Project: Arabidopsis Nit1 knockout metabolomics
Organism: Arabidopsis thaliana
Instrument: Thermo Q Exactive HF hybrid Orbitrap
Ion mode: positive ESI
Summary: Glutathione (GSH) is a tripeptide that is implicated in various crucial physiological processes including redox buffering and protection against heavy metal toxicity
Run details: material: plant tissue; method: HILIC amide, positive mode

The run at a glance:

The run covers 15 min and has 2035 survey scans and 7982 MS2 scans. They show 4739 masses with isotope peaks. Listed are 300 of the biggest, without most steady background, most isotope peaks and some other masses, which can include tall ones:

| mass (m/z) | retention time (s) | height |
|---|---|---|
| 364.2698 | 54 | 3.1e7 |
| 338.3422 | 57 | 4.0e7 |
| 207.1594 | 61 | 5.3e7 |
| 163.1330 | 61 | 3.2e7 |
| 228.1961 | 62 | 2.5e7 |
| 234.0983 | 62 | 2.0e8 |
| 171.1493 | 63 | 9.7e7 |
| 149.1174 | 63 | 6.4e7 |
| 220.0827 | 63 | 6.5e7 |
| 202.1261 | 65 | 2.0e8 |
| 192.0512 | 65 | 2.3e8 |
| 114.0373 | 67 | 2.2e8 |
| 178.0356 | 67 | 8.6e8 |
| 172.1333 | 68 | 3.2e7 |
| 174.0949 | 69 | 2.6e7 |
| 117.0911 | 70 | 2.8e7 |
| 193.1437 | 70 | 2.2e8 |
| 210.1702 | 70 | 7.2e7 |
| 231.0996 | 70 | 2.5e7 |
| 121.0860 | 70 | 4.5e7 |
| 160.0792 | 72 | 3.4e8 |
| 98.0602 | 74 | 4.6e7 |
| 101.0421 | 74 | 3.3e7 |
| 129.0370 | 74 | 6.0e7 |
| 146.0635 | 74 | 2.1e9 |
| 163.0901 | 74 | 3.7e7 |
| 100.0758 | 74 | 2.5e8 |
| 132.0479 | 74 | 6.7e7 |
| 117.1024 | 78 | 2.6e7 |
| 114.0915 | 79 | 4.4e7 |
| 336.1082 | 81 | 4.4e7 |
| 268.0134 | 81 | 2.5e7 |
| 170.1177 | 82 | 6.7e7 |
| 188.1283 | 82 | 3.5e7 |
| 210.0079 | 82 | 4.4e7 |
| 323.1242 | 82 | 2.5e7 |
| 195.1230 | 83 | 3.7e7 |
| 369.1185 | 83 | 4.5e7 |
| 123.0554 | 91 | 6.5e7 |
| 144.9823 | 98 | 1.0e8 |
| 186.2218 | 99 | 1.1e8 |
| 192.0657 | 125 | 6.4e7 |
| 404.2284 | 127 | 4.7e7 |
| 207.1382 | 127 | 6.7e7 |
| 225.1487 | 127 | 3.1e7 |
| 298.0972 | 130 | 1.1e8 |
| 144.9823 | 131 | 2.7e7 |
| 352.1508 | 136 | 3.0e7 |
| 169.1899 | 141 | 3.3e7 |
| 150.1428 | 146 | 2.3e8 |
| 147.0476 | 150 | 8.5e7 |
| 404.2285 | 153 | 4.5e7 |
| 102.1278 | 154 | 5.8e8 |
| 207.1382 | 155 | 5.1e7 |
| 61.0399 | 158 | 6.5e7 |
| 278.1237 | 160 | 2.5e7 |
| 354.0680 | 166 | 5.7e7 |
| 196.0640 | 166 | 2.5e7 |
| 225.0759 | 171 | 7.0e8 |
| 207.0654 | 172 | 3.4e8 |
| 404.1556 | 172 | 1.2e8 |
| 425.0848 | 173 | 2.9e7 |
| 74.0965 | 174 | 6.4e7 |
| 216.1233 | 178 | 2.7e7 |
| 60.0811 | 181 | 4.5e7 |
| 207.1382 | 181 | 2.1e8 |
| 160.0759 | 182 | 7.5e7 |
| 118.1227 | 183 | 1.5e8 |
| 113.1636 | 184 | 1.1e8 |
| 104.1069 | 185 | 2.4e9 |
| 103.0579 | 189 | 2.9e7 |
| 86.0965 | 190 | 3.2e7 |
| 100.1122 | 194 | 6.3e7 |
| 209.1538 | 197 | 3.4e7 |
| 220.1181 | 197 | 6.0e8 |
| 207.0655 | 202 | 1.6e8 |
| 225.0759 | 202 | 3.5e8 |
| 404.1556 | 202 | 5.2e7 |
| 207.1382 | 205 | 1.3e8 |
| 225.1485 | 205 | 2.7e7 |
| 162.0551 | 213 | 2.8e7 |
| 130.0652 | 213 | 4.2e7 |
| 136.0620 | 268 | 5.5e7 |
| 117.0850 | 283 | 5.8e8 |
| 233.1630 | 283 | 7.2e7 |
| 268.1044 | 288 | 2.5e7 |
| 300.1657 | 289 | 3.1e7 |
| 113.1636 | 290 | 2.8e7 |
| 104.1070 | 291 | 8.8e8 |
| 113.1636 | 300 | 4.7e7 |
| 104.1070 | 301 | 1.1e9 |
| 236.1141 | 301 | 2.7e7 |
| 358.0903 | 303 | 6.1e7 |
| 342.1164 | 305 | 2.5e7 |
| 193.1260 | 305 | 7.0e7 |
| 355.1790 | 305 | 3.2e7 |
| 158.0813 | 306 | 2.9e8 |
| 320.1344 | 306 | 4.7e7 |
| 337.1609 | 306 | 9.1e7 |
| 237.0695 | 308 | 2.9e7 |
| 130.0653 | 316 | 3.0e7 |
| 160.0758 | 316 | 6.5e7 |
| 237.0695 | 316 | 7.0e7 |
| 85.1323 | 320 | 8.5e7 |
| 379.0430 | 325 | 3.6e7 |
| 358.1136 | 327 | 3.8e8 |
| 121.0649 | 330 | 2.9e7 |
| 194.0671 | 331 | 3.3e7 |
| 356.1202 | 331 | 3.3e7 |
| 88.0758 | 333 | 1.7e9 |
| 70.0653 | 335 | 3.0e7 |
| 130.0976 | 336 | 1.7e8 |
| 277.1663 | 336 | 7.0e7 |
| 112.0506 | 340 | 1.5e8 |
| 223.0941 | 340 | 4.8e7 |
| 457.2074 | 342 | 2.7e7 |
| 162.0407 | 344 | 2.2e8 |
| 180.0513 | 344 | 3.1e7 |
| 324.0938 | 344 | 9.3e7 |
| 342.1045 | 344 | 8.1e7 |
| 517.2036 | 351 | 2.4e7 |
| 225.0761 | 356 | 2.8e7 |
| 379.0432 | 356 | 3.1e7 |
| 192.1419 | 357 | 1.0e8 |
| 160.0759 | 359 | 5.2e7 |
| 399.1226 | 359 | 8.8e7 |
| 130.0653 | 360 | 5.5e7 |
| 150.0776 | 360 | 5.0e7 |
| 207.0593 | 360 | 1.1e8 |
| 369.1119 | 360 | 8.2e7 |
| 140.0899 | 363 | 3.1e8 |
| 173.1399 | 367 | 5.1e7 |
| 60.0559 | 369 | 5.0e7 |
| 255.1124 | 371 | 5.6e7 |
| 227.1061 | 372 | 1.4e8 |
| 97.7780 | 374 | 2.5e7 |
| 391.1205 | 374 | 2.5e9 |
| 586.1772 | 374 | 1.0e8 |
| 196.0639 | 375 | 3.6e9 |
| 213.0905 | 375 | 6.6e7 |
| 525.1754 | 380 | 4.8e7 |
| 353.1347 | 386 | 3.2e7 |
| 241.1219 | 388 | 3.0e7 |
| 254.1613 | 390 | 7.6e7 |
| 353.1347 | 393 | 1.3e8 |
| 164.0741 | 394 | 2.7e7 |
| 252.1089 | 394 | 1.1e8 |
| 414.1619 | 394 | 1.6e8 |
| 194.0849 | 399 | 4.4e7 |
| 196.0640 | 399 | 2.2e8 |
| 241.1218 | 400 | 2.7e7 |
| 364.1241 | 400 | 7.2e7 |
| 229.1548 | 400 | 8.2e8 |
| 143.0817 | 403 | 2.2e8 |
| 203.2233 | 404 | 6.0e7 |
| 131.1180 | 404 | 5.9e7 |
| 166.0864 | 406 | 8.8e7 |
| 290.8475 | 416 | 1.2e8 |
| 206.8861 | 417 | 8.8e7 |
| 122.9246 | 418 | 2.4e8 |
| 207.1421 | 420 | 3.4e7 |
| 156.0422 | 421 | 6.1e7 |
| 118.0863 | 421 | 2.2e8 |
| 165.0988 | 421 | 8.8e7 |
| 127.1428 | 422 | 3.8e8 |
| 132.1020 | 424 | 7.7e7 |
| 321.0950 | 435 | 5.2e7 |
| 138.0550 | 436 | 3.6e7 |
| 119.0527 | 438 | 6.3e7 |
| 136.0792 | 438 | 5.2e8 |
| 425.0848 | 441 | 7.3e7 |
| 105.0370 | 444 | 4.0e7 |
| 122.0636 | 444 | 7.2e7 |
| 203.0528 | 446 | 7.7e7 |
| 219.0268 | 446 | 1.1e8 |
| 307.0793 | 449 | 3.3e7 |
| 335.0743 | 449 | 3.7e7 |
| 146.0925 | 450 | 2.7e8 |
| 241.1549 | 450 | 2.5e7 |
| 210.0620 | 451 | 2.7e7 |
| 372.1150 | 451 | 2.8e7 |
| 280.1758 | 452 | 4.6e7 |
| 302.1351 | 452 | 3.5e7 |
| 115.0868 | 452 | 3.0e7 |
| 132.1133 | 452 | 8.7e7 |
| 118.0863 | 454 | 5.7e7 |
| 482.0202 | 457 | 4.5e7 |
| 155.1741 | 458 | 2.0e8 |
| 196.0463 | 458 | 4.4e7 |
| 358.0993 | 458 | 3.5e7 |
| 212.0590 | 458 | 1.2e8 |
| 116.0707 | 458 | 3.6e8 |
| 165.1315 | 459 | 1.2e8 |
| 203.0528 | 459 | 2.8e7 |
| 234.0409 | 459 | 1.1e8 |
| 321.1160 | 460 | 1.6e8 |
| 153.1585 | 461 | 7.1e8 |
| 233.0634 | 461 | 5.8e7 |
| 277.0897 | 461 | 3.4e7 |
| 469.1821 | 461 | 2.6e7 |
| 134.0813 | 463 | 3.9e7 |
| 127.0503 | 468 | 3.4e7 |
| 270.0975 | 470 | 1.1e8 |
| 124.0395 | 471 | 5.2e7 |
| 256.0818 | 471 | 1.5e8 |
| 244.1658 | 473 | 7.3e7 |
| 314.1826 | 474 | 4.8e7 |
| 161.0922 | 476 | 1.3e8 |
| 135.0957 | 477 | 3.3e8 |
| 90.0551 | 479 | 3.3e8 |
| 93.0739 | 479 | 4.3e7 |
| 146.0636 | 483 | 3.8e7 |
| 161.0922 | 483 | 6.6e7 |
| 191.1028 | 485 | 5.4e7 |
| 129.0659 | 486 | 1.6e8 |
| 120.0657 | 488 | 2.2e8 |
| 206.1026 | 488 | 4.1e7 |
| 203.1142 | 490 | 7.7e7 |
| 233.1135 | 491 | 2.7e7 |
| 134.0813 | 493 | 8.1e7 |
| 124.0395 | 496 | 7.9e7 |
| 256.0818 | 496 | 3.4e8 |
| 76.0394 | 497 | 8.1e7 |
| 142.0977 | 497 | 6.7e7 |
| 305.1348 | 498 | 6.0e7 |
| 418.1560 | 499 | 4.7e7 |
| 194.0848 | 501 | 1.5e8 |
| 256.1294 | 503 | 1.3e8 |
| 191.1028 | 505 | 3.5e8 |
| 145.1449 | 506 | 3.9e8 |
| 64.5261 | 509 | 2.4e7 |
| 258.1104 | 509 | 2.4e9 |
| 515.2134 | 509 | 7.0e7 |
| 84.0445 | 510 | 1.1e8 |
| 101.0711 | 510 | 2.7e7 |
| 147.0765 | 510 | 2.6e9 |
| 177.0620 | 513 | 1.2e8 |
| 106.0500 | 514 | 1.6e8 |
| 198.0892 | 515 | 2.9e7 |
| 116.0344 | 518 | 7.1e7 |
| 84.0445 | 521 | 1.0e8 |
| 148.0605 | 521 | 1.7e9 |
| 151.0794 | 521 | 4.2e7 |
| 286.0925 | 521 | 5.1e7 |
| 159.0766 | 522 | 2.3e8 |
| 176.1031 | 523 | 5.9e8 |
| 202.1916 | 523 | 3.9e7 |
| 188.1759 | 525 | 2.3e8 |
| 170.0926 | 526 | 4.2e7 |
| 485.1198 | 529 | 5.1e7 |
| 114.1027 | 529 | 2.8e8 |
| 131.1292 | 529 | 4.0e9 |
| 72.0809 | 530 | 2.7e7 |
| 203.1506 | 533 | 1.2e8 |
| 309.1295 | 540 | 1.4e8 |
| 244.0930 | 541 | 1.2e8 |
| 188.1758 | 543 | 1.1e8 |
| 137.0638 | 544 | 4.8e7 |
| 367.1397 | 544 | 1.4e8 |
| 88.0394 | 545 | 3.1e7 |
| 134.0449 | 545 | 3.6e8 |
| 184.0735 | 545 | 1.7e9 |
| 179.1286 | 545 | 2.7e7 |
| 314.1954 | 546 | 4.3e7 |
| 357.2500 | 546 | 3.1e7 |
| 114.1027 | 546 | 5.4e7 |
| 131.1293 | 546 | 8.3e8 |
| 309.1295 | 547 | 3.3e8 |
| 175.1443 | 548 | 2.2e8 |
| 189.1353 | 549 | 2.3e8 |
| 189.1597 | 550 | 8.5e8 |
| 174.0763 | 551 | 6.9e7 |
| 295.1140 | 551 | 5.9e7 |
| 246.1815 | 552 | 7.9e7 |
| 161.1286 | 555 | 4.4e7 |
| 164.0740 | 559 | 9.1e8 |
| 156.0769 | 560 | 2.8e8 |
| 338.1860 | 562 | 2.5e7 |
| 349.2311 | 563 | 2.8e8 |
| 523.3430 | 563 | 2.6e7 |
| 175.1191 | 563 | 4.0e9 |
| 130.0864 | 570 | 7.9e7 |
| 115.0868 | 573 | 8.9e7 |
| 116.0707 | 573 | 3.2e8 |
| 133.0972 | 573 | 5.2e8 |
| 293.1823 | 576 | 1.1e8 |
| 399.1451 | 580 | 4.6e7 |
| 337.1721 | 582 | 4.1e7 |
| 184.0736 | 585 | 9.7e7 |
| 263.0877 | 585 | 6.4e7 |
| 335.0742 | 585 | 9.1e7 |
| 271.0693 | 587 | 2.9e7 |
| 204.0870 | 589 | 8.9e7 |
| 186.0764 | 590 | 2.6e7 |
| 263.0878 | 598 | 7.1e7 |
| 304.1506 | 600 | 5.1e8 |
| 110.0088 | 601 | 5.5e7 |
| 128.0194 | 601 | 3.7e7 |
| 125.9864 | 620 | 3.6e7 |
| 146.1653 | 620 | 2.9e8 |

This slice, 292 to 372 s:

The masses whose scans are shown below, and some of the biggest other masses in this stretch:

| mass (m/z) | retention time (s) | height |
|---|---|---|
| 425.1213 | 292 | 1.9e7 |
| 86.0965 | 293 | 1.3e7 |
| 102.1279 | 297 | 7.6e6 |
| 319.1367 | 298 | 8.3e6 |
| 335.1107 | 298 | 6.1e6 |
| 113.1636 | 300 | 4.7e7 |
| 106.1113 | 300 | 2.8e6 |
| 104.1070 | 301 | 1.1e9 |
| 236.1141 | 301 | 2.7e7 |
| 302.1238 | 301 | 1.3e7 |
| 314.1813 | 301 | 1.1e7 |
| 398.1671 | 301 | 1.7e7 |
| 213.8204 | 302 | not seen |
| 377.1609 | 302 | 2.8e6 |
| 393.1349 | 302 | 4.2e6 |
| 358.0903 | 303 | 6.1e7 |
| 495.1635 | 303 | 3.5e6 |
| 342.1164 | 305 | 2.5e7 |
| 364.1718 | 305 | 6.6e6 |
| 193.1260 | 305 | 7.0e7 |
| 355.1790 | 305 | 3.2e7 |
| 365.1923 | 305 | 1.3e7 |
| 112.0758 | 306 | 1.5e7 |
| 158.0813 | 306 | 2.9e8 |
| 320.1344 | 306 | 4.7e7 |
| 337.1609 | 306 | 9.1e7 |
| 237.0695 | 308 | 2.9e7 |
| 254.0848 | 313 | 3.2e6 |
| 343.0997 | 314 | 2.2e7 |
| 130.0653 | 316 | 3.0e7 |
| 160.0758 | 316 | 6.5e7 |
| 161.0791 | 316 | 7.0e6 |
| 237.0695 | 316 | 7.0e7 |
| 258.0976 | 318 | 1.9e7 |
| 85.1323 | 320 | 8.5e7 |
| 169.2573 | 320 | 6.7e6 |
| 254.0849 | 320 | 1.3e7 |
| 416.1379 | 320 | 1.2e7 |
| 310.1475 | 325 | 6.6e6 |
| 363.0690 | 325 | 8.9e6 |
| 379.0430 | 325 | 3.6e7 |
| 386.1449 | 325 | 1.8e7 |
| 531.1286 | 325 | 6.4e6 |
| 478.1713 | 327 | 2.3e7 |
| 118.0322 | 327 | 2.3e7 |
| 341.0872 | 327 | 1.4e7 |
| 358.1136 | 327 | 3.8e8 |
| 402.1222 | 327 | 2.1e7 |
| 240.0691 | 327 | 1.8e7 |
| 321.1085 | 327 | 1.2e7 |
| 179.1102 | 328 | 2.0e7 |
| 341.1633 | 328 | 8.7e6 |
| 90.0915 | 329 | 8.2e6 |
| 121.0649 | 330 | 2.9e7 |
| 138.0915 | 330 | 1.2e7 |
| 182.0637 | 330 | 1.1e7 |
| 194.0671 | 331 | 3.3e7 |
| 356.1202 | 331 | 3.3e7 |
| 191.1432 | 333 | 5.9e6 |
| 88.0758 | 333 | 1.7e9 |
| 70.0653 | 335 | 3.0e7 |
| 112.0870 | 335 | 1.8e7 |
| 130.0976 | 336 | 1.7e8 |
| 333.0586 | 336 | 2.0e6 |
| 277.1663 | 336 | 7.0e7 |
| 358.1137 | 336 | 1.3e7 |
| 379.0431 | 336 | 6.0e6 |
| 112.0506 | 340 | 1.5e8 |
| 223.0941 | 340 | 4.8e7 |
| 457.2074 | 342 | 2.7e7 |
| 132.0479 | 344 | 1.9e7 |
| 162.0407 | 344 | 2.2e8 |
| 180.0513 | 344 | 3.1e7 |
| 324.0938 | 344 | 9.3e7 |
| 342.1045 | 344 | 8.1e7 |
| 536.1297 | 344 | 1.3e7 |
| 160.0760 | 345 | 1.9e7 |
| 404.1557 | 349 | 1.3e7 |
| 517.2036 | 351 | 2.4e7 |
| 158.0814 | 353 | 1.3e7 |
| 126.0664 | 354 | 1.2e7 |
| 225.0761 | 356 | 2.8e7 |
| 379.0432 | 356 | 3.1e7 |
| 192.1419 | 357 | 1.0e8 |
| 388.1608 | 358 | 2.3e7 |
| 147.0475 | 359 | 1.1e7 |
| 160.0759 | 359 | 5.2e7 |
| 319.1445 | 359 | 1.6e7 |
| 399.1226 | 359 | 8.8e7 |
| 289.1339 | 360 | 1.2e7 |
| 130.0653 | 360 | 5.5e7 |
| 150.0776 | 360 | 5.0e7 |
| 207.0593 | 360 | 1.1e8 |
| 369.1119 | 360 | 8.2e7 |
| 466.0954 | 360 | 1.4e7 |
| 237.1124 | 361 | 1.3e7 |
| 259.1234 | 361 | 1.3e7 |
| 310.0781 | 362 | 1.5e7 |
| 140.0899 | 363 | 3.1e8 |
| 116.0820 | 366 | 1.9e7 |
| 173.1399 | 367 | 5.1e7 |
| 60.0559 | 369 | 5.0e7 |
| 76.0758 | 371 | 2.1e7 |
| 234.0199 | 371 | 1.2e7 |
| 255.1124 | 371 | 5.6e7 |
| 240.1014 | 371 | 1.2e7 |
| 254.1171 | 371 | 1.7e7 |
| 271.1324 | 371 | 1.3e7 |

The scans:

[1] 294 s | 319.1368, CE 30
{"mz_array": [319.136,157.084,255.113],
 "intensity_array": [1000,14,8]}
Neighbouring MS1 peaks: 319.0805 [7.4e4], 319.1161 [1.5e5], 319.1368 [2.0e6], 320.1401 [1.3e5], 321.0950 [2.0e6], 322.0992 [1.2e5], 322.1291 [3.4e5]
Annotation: Ion formula C12H24NaO8+; adduct and structure open. This scan alone may not settle the call.
Peak assignments: 319.136 = precursor | 157.084 = C6H14NaO3+

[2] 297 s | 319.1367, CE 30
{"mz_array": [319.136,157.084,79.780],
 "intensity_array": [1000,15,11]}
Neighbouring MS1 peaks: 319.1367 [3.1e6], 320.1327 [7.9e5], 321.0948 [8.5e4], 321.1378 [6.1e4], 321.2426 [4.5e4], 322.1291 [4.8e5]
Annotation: Ion formula C12H24NaO8+; adduct and structure open. This scan alone may not settle the call.
Peak assignments: 319.136 = precursor | 157.084 = C6H14NaO3+

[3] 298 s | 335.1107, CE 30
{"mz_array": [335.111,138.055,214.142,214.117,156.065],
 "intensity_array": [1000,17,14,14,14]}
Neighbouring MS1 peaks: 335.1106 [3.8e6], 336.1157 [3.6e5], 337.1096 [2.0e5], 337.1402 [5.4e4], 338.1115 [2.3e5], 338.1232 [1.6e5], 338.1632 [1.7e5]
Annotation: Ion formula C12H24KO8+; adduct and structure open. This ion alone may not settle the call.

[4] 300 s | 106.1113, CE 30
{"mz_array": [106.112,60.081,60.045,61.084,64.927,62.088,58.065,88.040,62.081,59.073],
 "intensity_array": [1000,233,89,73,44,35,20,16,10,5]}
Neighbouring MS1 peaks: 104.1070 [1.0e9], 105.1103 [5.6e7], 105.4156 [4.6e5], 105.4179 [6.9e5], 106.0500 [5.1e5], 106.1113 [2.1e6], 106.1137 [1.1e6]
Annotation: Small ions: 60.081 C3H10N+.

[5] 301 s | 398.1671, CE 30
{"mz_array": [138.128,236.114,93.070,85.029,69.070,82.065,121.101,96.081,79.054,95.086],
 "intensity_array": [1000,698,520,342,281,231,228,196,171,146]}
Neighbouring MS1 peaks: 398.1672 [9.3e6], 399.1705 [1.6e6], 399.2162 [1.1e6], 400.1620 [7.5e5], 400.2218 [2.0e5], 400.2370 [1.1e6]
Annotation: Tentatively 8-methylthiooctylglucosinolate, CSCCCCCCCCC(=NO)SC1OC(CO)C(O)C(O)C1O or a related isomer (C16H31NO6S2, [M+H]+).
Possible structures for C16H31NO6S2 [M+H]+ (probability): 8-methylthiooctylglucosinolate, CSCCCCCCCCC(=NO)SC1OC(CO)C(O)C(O)C1O, p=0.32 | not listed, p=0.68
Peak assignments: 236.114 = C10H22NOS2+ | 138.128 = C9H16N+ | 121.101 = C9H13+ | 96.081 = C6H10N+ | 95.086 = C7H11+ | 93.070 = C7H9+ | 85.029 = C4H5O2+ | 82.065 = C5H8N+ | 79.054 = C6H7+ | 69.070 = C5H9+

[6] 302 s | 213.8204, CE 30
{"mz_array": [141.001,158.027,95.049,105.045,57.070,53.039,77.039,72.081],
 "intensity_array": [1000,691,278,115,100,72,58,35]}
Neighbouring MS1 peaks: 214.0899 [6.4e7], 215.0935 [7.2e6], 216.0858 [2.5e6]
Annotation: No confident match or formula.

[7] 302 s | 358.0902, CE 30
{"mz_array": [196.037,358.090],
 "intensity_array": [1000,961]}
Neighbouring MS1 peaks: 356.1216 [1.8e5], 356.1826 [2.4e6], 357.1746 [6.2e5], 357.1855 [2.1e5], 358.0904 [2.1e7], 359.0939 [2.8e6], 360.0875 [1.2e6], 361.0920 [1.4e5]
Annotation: Likely formula C13H21NO8 ([M+K]+, ion C13H21KNO8+). This ion alone may not settle the call.
Peak assignments: 358.090 = precursor | 196.037 = C7H11KNO3+

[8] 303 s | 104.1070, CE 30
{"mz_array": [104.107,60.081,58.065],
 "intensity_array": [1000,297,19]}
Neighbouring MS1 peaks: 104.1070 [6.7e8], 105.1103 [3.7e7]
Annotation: Choline, C[N+](C)(C)CCO; C5H14NO, [M]+. No standard was run.
Possible structures for C5H14NO [M]+ (probability): Choline, C[N+](C)(C)CCO, p=0.93 | not listed, p=0.07
Peak assignments: 104.107 = precursor | 60.081 = C3H10N+ protonated trimethylamine | 58.065 = C3H8N+ dimethyliminium

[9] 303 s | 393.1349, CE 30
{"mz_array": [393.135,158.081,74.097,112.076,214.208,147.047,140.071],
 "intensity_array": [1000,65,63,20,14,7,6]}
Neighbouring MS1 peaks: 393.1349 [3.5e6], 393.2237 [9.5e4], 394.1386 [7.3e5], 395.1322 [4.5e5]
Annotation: Best ion formula, uncertain: C15H30KO7S+. This ion alone may not settle the call.

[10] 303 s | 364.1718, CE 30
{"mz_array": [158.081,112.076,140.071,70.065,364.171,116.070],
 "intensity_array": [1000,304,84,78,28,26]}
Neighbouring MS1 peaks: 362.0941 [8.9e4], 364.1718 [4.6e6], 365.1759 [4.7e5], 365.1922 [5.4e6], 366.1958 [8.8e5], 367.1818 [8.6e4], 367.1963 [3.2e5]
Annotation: Formula candidates: C14H26N3O8+ 0.87. Top candidate: [M+H]+ of C14H25N3O8. Under C14H26N3O8+: fragment formulas: 158.081 C7H12NO3+, 140.071 C7H10NO2+, 112.076 C6H10NO+, 70.065 C4H8N+.

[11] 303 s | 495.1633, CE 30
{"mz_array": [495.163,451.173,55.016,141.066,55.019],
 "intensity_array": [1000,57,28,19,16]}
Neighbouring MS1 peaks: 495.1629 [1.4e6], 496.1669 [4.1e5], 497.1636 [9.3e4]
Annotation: Ion formula C22H32KO10+; adduct and structure open. This ion alone may not settle the call.

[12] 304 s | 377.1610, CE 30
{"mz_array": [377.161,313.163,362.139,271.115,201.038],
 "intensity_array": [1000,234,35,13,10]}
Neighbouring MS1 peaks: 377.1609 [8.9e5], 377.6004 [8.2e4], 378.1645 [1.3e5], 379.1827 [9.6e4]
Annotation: Likely formula C15H30O7S ([M+Na]+, ion C15H30NaO7S+). This ion alone may not settle the call.
Peak assignments: 377.161 = precursor | 313.163 = C14H26NaO6+ (loss of CH4OS) | 271.115 = C11H20NaO6+ | 201.038 = C6H10NaO6+

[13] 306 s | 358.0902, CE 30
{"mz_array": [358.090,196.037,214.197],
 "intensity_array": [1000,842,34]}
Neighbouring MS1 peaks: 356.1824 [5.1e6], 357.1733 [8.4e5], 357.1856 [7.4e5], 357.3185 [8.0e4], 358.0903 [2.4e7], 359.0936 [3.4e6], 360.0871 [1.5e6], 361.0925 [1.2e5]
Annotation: Likely formula C13H21NO8 ([M+K]+, ion C13H21KNO8+). This ion alone may not settle the call.
Peak assignments: 358.090 = precursor | 196.037 = C7H11KNO3+

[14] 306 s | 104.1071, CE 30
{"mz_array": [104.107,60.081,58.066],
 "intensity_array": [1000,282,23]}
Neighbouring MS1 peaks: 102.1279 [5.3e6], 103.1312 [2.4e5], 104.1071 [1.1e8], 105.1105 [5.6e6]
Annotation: Choline, C[N+](C)(C)CCO; C5H14NO, [M]+. No standard was run.
Possible structures for C5H14NO [M]+ (probability): Choline, C[N+](C)(C)CCO, p=0.93 | not listed, p=0.07
Peak assignments: 104.107 = precursor | 60.081 = C3H10N+ protonated trimethylamine | 58.066 = C3H8N+ dimethyliminium

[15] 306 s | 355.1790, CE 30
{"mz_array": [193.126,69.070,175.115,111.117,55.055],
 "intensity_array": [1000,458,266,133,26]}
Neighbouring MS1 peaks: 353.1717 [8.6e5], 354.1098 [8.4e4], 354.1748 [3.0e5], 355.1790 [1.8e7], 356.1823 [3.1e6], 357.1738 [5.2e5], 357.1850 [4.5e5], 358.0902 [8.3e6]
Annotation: Likely formula C15H30O7S ([M+H]+, ion C15H31O7S+).
Possible structures for C15H30O7S [M+H]+ (probability): C[S+]([O-])CCCCCCCCOC1OC(CO)C(O)C(O)C1O (in silico), p=0.18 | not listed, p=0.82
Peak assignments: 193.126 = C9H21O2S+ | 175.115 = C9H19OS+ | 111.117 = C8H15+ | 69.070 = C5H9+

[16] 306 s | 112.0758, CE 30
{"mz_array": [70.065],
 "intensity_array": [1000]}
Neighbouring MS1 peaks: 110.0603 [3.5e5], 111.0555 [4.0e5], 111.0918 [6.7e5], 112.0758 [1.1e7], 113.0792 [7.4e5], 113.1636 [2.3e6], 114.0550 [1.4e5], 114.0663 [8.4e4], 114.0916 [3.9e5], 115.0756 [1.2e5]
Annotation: Likely formula C6H9NO ([M+H]+, ion C6H10NO+). This scan alone may not settle the call.
Possible structures for C6H9NO [M+H]+ (probability): Cc1nc(C)c(C)o1, p=0.31 | not listed, p=0.69
Peak assignments: 70.065 = C4H8N+ (loss of C2H2O)

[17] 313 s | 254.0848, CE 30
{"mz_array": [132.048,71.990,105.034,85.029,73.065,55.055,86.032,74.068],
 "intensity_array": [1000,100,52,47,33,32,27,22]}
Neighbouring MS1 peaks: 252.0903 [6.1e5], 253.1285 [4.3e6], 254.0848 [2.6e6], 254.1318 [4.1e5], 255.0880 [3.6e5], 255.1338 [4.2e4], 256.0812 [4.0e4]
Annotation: Likely formula C12H15NO3S ([M+H]+, ion C12H16NO3S+). Class: Benzene and substituted derivatives.
Peak assignments: 132.048 = C5H10NOS+ | 105.034 = C7H5O+ | 85.029 = C4H5O2+ | 71.990 = C2H2NS+

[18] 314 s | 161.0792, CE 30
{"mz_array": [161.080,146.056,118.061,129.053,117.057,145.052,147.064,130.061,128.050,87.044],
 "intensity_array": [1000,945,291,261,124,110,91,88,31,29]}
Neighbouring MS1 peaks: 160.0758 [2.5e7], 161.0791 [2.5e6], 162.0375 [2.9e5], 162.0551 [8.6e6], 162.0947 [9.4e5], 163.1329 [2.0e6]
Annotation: Ion formula C10H10NO+; adduct and structure open. What was isolated is the M+1 isotope of that ion.

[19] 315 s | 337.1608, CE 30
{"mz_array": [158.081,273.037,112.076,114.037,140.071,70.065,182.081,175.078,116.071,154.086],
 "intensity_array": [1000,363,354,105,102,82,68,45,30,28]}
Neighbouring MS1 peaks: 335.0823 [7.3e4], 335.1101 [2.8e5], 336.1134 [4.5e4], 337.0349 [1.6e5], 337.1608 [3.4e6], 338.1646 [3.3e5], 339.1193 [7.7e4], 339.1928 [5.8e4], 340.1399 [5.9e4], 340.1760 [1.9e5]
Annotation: Likely formula C13H21NO8 ([M+NH4]+, ion C13H25N2O8+).
Possible structures for C13H21NO8 [M+NH4]+ (probability): CC(=O)N1CCCC1C(=O)OC1OC(CO)C(O)C(O)C1O (in silico), p=0.16 | not listed, p=0.84
Peak assignments: 182.081 = C9H12NO3+ | 158.081 = C7H12NO3+ | 140.071 = C7H10NO2+ | 112.076 = C6H10NO+ | 70.065 = C4H8N+

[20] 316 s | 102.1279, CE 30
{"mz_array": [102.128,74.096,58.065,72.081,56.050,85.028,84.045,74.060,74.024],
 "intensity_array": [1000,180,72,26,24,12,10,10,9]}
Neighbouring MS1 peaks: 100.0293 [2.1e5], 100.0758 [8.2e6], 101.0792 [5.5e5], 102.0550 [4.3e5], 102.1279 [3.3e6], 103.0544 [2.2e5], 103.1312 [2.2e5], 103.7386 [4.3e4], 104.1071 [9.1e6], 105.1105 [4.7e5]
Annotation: [M+H]+ of C6H15N; best candidate, uncertain: Triethylamine, CCN(CC)CC. Class: Organonitrogen compounds.
Possible structures for C6H15N [M+H]+ (probability): Triethylamine, CCN(CC)CC, p=0.51 | not listed, p=0.49
Peak assignments: 102.128 = precursor | 74.096 = C4H12N+ (loss of C2H4) | 72.081 = C4H10N+ (loss of C2H6) | 58.065 = C3H8N+ (loss of C3H8)

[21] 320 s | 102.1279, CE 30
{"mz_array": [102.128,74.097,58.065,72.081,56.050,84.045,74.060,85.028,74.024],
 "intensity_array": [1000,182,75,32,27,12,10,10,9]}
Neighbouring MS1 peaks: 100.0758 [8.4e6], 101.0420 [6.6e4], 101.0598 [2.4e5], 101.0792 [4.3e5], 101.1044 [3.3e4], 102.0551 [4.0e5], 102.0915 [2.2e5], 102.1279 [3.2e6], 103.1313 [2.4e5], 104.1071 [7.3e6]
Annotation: [M+H]+ of C6H15N; best candidate, uncertain: Triethylamine, CCN(CC)CC. Class: Organonitrogen compounds.
Possible structures for C6H15N [M+H]+ (probability): Triethylamine, CCN(CC)CC, p=0.51 | not listed, p=0.49
Peak assignments: 102.128 = precursor | 74.097 = C4H12N+ (loss of C2H4) | 72.081 = C4H10N+ (loss of C2H6) | 58.065 = C3H8N+ (loss of C3H8)

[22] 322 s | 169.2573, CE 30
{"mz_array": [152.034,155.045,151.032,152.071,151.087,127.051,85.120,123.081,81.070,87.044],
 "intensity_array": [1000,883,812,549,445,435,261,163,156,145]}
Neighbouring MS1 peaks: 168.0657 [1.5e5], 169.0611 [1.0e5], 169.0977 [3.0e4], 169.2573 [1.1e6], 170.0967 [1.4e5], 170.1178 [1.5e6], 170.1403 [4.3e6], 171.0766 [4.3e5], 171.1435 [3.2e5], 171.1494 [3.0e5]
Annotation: No annotation.

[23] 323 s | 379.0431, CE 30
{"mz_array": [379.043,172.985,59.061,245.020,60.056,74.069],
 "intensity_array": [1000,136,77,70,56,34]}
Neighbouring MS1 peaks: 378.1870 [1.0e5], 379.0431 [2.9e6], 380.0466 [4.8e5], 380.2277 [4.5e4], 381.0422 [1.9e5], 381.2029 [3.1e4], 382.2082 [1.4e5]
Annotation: [M+K]+ of C15H16O9, probably Sinapoyl malate, COc1cc(C=CC(=O)OC(CC(=O)O)C(=O)O)cc(OC)c1O. Class: Cinnamic acids and derivatives. This ion alone may not settle the call.
Peak assignments: 379.043 = precursor | 172.985 = C4H6KO5+

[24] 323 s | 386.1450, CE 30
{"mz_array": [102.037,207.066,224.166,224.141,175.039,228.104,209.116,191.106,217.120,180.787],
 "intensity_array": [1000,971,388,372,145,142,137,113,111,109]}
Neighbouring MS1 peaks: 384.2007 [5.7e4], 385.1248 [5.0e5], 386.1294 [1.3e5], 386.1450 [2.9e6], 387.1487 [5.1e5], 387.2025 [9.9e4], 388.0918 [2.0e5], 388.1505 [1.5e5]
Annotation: Likely formula C17H23NO9 ([M+H]+, ion C17H24NO9+).
Possible structures for C17H23NO9 [M+H]+ (probability): COc1cc(C=CC(N)=O)cc(OC)c1OC1OC(CO)C(O)C(O)C1O (in silico), p=0.17 | not listed, p=0.83
Peak assignments: 224.166 = C13H22NO2+ | 224.141 = C13H20O3+• | 207.066 = C11H11O4+ | 175.039 = C10H7O3+

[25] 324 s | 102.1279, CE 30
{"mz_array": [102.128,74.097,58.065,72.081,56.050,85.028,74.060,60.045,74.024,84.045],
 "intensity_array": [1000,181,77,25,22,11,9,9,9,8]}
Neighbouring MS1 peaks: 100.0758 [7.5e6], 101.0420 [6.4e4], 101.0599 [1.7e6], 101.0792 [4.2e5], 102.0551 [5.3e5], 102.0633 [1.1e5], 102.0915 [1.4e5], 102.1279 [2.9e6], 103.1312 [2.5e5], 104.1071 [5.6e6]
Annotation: [M+H]+ of C6H15N; best candidate, uncertain: Triethylamine, CCN(CC)CC.
Possible structures for C6H15N [M+H]+ (probability): Triethylamine, CCN(CC)CC, p=0.52 | not listed, p=0.48
Peak assignments: 102.128 = precursor | 74.097 = C4H12N+ (loss of C2H4) | 72.081 = C4H10N+ (loss of C2H6) | 58.065 = C3H8N+ (loss of C3H8)

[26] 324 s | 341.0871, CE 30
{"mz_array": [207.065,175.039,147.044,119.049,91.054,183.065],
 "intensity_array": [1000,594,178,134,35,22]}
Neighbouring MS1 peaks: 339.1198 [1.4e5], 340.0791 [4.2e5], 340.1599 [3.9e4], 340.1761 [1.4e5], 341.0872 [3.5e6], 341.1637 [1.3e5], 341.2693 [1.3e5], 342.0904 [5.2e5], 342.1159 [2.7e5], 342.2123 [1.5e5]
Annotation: C15H16O9, seen as [M+H]+. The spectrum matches Sinapoyl malate, COc1cc(C=CC(=O)OC(CC(=O)O)C(=O)O)cc(OC)c1O (MSI level 2).
Peak assignments: 207.065 = C11H11O4+ (piece *C(=O)C=Cc1cc(OC)c(O)c(OC)c1) | 175.039 = C10H7O3+ | 147.044 = C9H7O2+ coumaroyl acylium | 119.049 = C8H7O+ | 91.054 = C7H7+ benzyl/tropylium

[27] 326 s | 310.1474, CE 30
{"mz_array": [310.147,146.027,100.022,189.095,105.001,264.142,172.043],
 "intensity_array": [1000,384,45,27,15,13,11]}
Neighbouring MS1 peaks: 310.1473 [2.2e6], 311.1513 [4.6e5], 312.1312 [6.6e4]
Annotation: Likely formula C16H23NO3S ([M+H]+, ion C16H24NO3S+). Class: Carboxylic acids and derivatives. This scan alone may not settle the call.
Possible structures for C16H23NO3S [M+H]+ (probability): CCC(C)(C)c1ccc(OCC2NC(C(=O)O)CS2)cc1, p=0.15 | Cc1ccc(C(C)(C)C)c(OCC2NC(C(=O)O)CS2)c1, p=0.04 | not listed, p=0.81
Peak assignments: 310.147 = precursor | 189.095 = C9H17O2S+ | 146.027 = C5H8NO2S+ | 100.022 = C4H6NS+

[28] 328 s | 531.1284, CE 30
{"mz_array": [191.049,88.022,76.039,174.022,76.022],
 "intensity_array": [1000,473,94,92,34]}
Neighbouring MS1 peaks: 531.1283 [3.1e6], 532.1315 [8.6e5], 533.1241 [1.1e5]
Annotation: Small ions: 76.039 C2H6NO2+. Formula candidates: C21H27N2O12S+ 0.35.

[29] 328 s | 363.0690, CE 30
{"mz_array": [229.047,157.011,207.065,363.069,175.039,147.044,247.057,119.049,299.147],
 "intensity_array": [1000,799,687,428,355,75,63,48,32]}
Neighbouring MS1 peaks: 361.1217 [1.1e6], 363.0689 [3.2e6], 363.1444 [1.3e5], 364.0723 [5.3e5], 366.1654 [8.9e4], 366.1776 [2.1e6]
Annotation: Comes out with scan 23, and together they fit one molecule, C15H16O9, as [M+K]+ there and [M+Na]+ here. [M+Na]+ of C15H16O9, probably Sinapoyl malate, COc1cc(C=CC(=O)OC(CC(=O)O)C(=O)O)cc(OC)c1O.
Possible structures for C15H16O9 [M+Na]+ (probability): Sinapoyl malate, COc1cc(C=CC(=O)OC(CC(=O)O)C(=O)O)cc(OC)c1O, p=0.83 | not listed, p=0.17
Peak assignments: 363.069 = precursor | 247.057 = C11H12NaO5+ | 229.047 = C11H10NaO4+ | 207.065 = C11H11O4+ (piece *C(=O)C=Cc1cc(OC)c(O)c(OC)c1) | 175.039 = C10H7O3+ | 157.011 = C4H6NaO5+ | 147.044 = C9H7O2+ coumaroyl acylium | 119.049 = C8H7O+

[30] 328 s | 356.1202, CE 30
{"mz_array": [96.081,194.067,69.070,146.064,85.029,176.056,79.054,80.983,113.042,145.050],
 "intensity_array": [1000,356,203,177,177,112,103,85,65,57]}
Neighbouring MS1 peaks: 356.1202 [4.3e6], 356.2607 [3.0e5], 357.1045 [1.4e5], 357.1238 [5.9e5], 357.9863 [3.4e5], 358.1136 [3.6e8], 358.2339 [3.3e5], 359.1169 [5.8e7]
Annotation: [M+H]+ of C13H25NO6S2, probably 5-Methylthiopentyldesulfoglucosinolate, CSCCCCCC(=NO)SC1OC(CO)C(O)C(O)C1O.
Possible structures for C13H25NO6S2 [M+H]+ (probability): 5-Methylthiopentyldesulfoglucosinolate, CSCCCCCC(=NO)SC1OC(CO)C(O)C(O)C1O, p=0.70 | C[S+]([O-])CCCCCC(=N)SC1OC(CO)C(O)C(O)C1O, p=0.04 | not listed, p=0.26
Peak assignments: 194.067 = C7H16NOS2+ (piece *SC(CCCCCSC)=NO) | 176.056 = C7H14NS2+ | 146.064 = C6H12NOS+ | 145.050 = C6H9O4+ | 113.042 = C6H9S+ | 96.081 = C6H10N+ | 85.029 = C4H5O2+ | 79.054 = C6H7+ | 69.070 = C5H9+

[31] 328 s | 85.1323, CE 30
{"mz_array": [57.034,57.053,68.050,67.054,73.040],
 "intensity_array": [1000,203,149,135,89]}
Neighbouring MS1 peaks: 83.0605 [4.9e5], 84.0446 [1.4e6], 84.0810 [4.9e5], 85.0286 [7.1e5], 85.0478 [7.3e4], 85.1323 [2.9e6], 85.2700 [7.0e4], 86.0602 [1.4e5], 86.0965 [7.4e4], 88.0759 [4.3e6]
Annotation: No confident match or formula.

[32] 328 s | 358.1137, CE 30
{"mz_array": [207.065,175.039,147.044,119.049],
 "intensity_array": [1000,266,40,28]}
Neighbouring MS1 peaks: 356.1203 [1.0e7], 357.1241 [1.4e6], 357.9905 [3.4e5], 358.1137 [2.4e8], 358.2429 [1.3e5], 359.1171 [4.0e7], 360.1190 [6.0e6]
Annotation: Appears at about the same time as scan 26, and the two masses fit one molecule, C15H16O9, as [M+H]+ there and [M+NH4]+ here. [M+NH4]+ of C15H16O9; best candidate, uncertain: Sinapoyl malate, COc1cc(C=CC(=O)OC(CC(=O)O)C(=O)O)cc(OC)c1O.
Possible structures for C15H16O9 [M+NH4]+ (probability): Sinapoyl malate, COc1cc(C=CC(=O)OC(CC(=O)O)C(=O)O)cc(OC)c1O, p=0.55 | not listed, p=0.45
Peak assignments: 207.065 = C11H11O4+ | 175.039 = C10H7O3+

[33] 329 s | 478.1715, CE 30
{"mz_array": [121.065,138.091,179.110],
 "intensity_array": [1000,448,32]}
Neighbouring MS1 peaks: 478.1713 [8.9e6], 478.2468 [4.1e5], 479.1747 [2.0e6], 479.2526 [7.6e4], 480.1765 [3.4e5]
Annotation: Best ion formula, uncertain: C23H28NO10+.
Peak assignments: 138.091 = C8H12NO+ | 121.065 = C8H9O+

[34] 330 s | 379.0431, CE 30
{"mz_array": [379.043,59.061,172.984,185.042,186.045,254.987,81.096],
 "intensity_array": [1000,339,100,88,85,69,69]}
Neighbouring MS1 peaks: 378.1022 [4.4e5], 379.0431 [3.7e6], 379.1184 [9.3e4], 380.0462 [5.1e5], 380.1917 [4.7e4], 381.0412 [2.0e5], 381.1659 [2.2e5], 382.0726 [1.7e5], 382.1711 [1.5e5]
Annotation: Ion formula C15H16KO9+; adduct and structure open. This ion alone may not settle the call.

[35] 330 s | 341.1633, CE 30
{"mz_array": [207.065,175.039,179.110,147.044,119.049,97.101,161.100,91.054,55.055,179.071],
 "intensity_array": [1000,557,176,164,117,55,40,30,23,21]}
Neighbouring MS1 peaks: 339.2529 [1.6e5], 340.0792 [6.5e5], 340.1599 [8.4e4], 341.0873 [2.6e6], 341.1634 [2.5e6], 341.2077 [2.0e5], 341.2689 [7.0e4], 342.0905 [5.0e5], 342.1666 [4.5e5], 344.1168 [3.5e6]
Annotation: Small ions: 97.101 C7H13+. Formula candidates: C16H26N2O4P+ 0.09. The spectrum may be mixed.

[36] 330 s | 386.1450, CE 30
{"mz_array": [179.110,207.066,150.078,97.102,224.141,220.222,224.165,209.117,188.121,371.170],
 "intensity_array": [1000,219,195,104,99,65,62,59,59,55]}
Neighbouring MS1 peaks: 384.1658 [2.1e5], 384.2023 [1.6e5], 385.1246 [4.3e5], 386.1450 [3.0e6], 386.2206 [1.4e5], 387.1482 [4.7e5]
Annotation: Ion formula C17H24NO9+; adduct and structure open. This scan alone may not settle the call. Some main peaks are unassigned, so the spectrum may be mixed.

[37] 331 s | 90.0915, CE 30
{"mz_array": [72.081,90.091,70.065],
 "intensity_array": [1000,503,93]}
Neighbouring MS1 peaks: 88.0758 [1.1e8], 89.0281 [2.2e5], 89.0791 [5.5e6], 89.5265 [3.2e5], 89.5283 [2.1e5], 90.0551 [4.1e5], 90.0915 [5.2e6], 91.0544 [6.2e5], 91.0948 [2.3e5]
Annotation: [M+H]+ of C4H11NO, probably Dimethylethanolamine, CN(C)CCO.
Possible structures for C4H11NO [M+H]+ (probability): Dimethylethanolamine, CN(C)CCO, p=0.77 | not listed, p=0.23
Peak assignments: 90.091 = precursor | 72.081 = C4H10N+ (loss of H2O)

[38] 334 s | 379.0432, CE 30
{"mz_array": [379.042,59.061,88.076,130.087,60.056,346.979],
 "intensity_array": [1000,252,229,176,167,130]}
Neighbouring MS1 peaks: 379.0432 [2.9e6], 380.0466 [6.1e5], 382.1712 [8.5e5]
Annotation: Ion formula C15H16KO9+; adduct and structure open. This ion alone may not settle the call.

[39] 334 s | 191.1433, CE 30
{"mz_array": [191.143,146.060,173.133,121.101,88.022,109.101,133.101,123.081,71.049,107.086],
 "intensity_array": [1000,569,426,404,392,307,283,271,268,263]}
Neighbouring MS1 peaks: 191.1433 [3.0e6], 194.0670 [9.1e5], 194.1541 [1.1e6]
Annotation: Ion formula C13H19O+; adduct and structure open.
Peak assignments: 191.143 = precursor | 173.133 = C13H17+ (loss of H2O) | 133.101 = C10H13+ (loss of C3H6O) | 123.081 = C8H11O+ (loss of C5H8) | 121.101 = C9H13+ (loss of C4H6O) | 109.101 = C8H13+ (loss of C5H6O) | 107.086 = C8H11+ (loss of C5H8O) | 71.049 = C4H7O+

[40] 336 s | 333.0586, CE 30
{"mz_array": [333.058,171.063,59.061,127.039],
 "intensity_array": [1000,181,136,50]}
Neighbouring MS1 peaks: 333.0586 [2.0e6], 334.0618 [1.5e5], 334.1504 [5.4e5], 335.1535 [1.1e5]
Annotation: Ion formula C11H18KO9+; adduct and structure open. This ion alone may not settle the call.

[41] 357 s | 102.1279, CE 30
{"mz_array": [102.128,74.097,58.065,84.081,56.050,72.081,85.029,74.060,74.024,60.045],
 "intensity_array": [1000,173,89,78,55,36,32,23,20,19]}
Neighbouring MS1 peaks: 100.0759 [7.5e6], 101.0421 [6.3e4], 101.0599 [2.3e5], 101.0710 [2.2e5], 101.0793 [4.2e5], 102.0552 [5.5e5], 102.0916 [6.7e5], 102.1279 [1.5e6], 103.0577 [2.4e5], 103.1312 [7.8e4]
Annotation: [M+H]+ of C6H15N; best candidate, uncertain: Triethylamine, CCN(CC)CC. Class: Organonitrogen compounds.
Possible structures for C6H15N [M+H]+ (probability): Triethylamine, CCN(CC)CC, p=0.52 | not listed, p=0.48
Peak assignments: 102.128 = precursor | 74.097 = C4H12N+ (loss of C2H4) | 72.081 = C4H10N+ (loss of C2H6) | 58.065 = C3H8N+ (loss of C3H8)

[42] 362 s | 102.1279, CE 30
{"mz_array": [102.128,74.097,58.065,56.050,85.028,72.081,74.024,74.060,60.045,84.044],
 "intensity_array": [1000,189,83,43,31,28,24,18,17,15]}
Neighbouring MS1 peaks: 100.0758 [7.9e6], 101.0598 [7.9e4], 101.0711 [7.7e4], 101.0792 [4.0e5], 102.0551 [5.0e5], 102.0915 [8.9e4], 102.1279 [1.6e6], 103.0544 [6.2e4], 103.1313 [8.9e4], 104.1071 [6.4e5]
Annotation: [M+H]+ of C6H15N; best candidate, uncertain: Triethylamine, CCN(CC)CC. Class: Organonitrogen compounds.
Possible structures for C6H15N [M+H]+ (probability): Triethylamine, CCN(CC)CC, p=0.52 | not listed, p=0.48
Peak assignments: 102.128 = precursor | 74.097 = C4H12N+ (loss of C2H4) | 72.081 = C4H10N+ (loss of C2H6) | 58.065 = C3H8N+ (loss of C3H8)

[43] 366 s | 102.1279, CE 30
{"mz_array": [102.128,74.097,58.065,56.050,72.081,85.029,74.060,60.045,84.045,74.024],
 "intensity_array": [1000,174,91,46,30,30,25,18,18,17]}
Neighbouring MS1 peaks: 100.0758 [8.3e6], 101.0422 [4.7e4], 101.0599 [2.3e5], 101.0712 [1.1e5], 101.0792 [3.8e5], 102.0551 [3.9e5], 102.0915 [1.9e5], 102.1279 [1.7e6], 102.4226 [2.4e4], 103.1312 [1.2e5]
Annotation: [M+H]+ of C6H15N; best candidate, uncertain: Triethylamine, CCN(CC)CC. Class: Organonitrogen compounds.
Possible structures for C6H15N [M+H]+ (probability): Triethylamine, CCN(CC)CC, p=0.52 | not listed, p=0.48
Peak assignments: 102.128 = precursor | 74.097 = C4H12N+ (loss of C2H4) | 72.081 = C4H10N+ (loss of C2H6) | 58.065 = C3H8N+ (loss of C3H8)

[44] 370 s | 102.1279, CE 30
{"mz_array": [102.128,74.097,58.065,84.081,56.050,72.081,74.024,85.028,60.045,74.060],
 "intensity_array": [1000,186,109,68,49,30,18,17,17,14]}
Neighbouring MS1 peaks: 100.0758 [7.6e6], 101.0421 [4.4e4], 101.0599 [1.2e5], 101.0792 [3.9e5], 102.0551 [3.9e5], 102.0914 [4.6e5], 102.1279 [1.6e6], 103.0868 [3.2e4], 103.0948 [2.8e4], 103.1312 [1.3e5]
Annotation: [M+H]+ of C6H15N; best candidate, uncertain: Triethylamine, CCN(CC)CC.
Possible structures for C6H15N [M+H]+ (probability): Triethylamine, CCN(CC)CC, p=0.52 | not listed, p=0.48
Peak assignments: 102.128 = precursor | 74.097 = C4H12N+ (loss of C2H4) | 72.081 = C4H10N+ (loss of C2H6) | 58.065 = C3H8N+ (loss of C3H8)

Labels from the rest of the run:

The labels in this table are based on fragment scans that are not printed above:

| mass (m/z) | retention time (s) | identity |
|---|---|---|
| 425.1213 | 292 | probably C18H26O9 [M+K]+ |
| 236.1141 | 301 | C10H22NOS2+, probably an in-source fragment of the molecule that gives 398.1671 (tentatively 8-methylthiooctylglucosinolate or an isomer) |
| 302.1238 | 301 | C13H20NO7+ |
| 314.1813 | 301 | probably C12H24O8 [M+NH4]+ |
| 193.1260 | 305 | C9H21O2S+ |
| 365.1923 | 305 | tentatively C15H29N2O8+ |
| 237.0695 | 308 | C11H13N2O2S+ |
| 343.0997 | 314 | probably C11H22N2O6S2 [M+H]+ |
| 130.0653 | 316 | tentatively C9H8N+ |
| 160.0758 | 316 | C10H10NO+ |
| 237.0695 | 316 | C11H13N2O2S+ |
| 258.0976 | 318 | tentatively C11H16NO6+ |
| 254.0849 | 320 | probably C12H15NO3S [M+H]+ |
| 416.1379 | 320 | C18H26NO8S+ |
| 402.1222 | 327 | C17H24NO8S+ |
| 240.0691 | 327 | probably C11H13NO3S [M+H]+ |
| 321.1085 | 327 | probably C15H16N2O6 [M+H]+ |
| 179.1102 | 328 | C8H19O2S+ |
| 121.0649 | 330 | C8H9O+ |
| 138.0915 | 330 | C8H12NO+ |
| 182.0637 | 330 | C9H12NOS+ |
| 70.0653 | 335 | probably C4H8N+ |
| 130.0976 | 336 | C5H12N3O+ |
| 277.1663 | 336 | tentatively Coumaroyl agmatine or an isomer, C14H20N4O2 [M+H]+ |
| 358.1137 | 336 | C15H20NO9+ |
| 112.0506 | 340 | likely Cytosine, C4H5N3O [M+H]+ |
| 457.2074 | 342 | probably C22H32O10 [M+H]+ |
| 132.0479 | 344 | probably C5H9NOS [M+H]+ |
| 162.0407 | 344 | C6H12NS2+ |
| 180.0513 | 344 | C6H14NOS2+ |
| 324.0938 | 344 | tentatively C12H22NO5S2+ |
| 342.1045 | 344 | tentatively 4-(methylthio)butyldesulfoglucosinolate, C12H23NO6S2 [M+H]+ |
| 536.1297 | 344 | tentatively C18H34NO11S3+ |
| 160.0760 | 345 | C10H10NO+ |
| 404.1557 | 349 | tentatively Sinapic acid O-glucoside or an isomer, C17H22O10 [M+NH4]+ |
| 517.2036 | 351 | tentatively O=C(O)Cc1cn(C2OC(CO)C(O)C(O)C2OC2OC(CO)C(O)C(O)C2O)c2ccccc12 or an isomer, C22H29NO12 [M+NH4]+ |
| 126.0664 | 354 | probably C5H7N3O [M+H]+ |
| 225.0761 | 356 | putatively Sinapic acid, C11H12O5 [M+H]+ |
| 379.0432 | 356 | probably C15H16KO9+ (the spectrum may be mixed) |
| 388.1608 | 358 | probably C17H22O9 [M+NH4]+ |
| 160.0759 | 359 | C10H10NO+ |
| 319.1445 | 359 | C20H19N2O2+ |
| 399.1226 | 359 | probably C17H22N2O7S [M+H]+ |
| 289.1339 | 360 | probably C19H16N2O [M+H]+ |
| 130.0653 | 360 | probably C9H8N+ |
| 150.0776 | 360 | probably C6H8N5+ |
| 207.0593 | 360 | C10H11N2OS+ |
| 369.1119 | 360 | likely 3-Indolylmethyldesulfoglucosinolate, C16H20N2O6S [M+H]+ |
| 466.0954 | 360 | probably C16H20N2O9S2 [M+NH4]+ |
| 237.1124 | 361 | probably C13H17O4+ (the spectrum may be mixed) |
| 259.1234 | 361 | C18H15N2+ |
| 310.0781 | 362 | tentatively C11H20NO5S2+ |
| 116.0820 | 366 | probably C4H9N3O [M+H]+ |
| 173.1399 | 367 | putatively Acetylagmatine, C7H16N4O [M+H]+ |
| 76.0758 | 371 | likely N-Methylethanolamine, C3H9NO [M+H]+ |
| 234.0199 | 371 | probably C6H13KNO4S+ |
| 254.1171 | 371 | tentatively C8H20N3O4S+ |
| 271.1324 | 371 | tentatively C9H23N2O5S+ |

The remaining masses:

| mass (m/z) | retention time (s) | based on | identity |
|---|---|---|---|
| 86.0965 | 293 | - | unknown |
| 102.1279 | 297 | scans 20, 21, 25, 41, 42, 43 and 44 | tentatively Triethylamine, C6H15N [M+H]+, usually a lab contaminant |
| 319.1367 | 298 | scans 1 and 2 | probably C12H24NaO8+ |
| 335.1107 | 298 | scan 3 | probably C12H24KO8+ |
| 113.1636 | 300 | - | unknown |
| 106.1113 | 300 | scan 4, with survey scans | probably an isotope peak of 104.1070 |
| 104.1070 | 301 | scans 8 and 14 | Choline, C5H14NO [M]+ |
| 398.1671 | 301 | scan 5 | tentatively 8-methylthiooctylglucosinolate or an isomer, C16H31NO6S2 [M+H]+ |
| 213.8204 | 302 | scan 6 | unknown |
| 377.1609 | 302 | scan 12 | probably C15H30O7S [M+Na]+ |
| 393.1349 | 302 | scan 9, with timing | probably [M+K]+ of the molecule that gives 377.1609 (C15H30O7S) |
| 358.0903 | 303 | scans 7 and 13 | probably C13H21NO8 [M+K]+ |
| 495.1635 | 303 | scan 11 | probably C22H32KO10+ |
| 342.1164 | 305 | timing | probably [M+Na]+ of the molecule that gives 337.1609 (C13H21NO8) |
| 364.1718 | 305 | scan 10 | unknown |
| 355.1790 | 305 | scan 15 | probably C15H30O7S [M+H]+ |
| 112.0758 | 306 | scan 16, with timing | C6H10NO+, probably an in-source fragment of the molecule that gives 337.1609 (C13H21NO8) |
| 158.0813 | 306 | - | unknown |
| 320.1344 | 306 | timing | probably [M+H]+ of the molecule that gives 337.1609 (C13H21NO8) |
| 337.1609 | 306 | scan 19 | probably C13H21NO8 [M+NH4]+ |
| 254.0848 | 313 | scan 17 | probably C12H15NO3S [M+H]+ |
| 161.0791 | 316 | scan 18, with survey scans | probably an isotope peak of 160.0758 |
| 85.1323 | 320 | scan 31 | unknown |
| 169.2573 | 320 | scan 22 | unknown |
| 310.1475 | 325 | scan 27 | probably C16H23NO3S [M+H]+ |
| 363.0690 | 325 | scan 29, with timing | probably [M+Na]+ of the molecule that gives 379.0430 (likely Sinapoyl malate) |
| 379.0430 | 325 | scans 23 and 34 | likely Sinapoyl malate, C15H16O9 [M+K]+ |
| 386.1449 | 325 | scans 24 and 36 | probably C17H23NO9 [M+H]+ |
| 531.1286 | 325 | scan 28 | unknown |
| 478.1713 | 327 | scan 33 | tentatively C23H28NO10+ |
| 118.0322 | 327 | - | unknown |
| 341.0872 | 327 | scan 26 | putatively Sinapoyl malate, C15H16O9 [M+H]+ |
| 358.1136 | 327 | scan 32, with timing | probably [M+NH4]+ of the molecule that gives 341.0872 (putatively Sinapoyl malate) |
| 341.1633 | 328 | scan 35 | unknown |
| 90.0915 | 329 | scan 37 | likely Dimethylethanolamine, C4H11NO [M+H]+ |
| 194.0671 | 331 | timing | probably an in-source fragment of the molecule that gives 356.1202 (likely 5-Methylthiopentyldesulfoglucosinolate) |
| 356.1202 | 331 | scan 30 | likely 5-Methylthiopentyldesulfoglucosinolate, C13H25NO6S2 [M+H]+ |
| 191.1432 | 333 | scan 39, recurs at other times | C13H19O+ (perhaps background, or a peak's tail) |
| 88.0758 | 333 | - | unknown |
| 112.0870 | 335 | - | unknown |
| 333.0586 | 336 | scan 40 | probably C11H18KO9+ |
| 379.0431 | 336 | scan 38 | probably C15H16KO9+ |
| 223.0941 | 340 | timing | probably [2M+H]+ of the molecule that gives 112.0506 (likely Cytosine) |
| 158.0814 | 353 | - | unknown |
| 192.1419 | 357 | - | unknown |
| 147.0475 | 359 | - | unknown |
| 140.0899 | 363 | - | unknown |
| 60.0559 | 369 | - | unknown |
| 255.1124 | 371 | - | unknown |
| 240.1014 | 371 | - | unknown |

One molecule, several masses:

- At 301 s, 2 masses probably come from one molecule, tentatively 8-methylthiooctylglucosinolate or an isomer (C16H31NO6S2): 398.1671 [M+H]+ and 236.1141 fragment.
- At 302 s, 2 masses probably come from one molecule, C15H30O7S: 377.1609 [M+Na]+ and 393.1349 [M+K]+.
- At 306 s, 4 masses probably come from one molecule, C13H21NO8: 337.1609 [M+NH4]+, 320.1344 [M+H]+, 342.1164 [M+Na]+ and 112.0758 fragment.
- At 325 s, 2 masses probably come from one molecule, likely Sinapoyl malate (C15H16O9): 379.0430 [M+K]+ and 363.0690 [M+Na]+.
- At 327 s, 2 masses probably come from one molecule, putatively Sinapoyl malate (C15H16O9): 341.0872 [M+H]+ and 358.1136 [M+NH4]+.
- At 331 s, 2 masses probably come from one molecule, likely 5-Methylthiopentyldesulfoglucosinolate (C13H25NO6S2): 356.1202 [M+H]+ and 194.0671 fragment.
- At 340 s, 2 masses probably come from one molecule, likely Cytosine (C4H5N3O): 112.0506 [M+H]+ and 223.0941 [2M+H]+.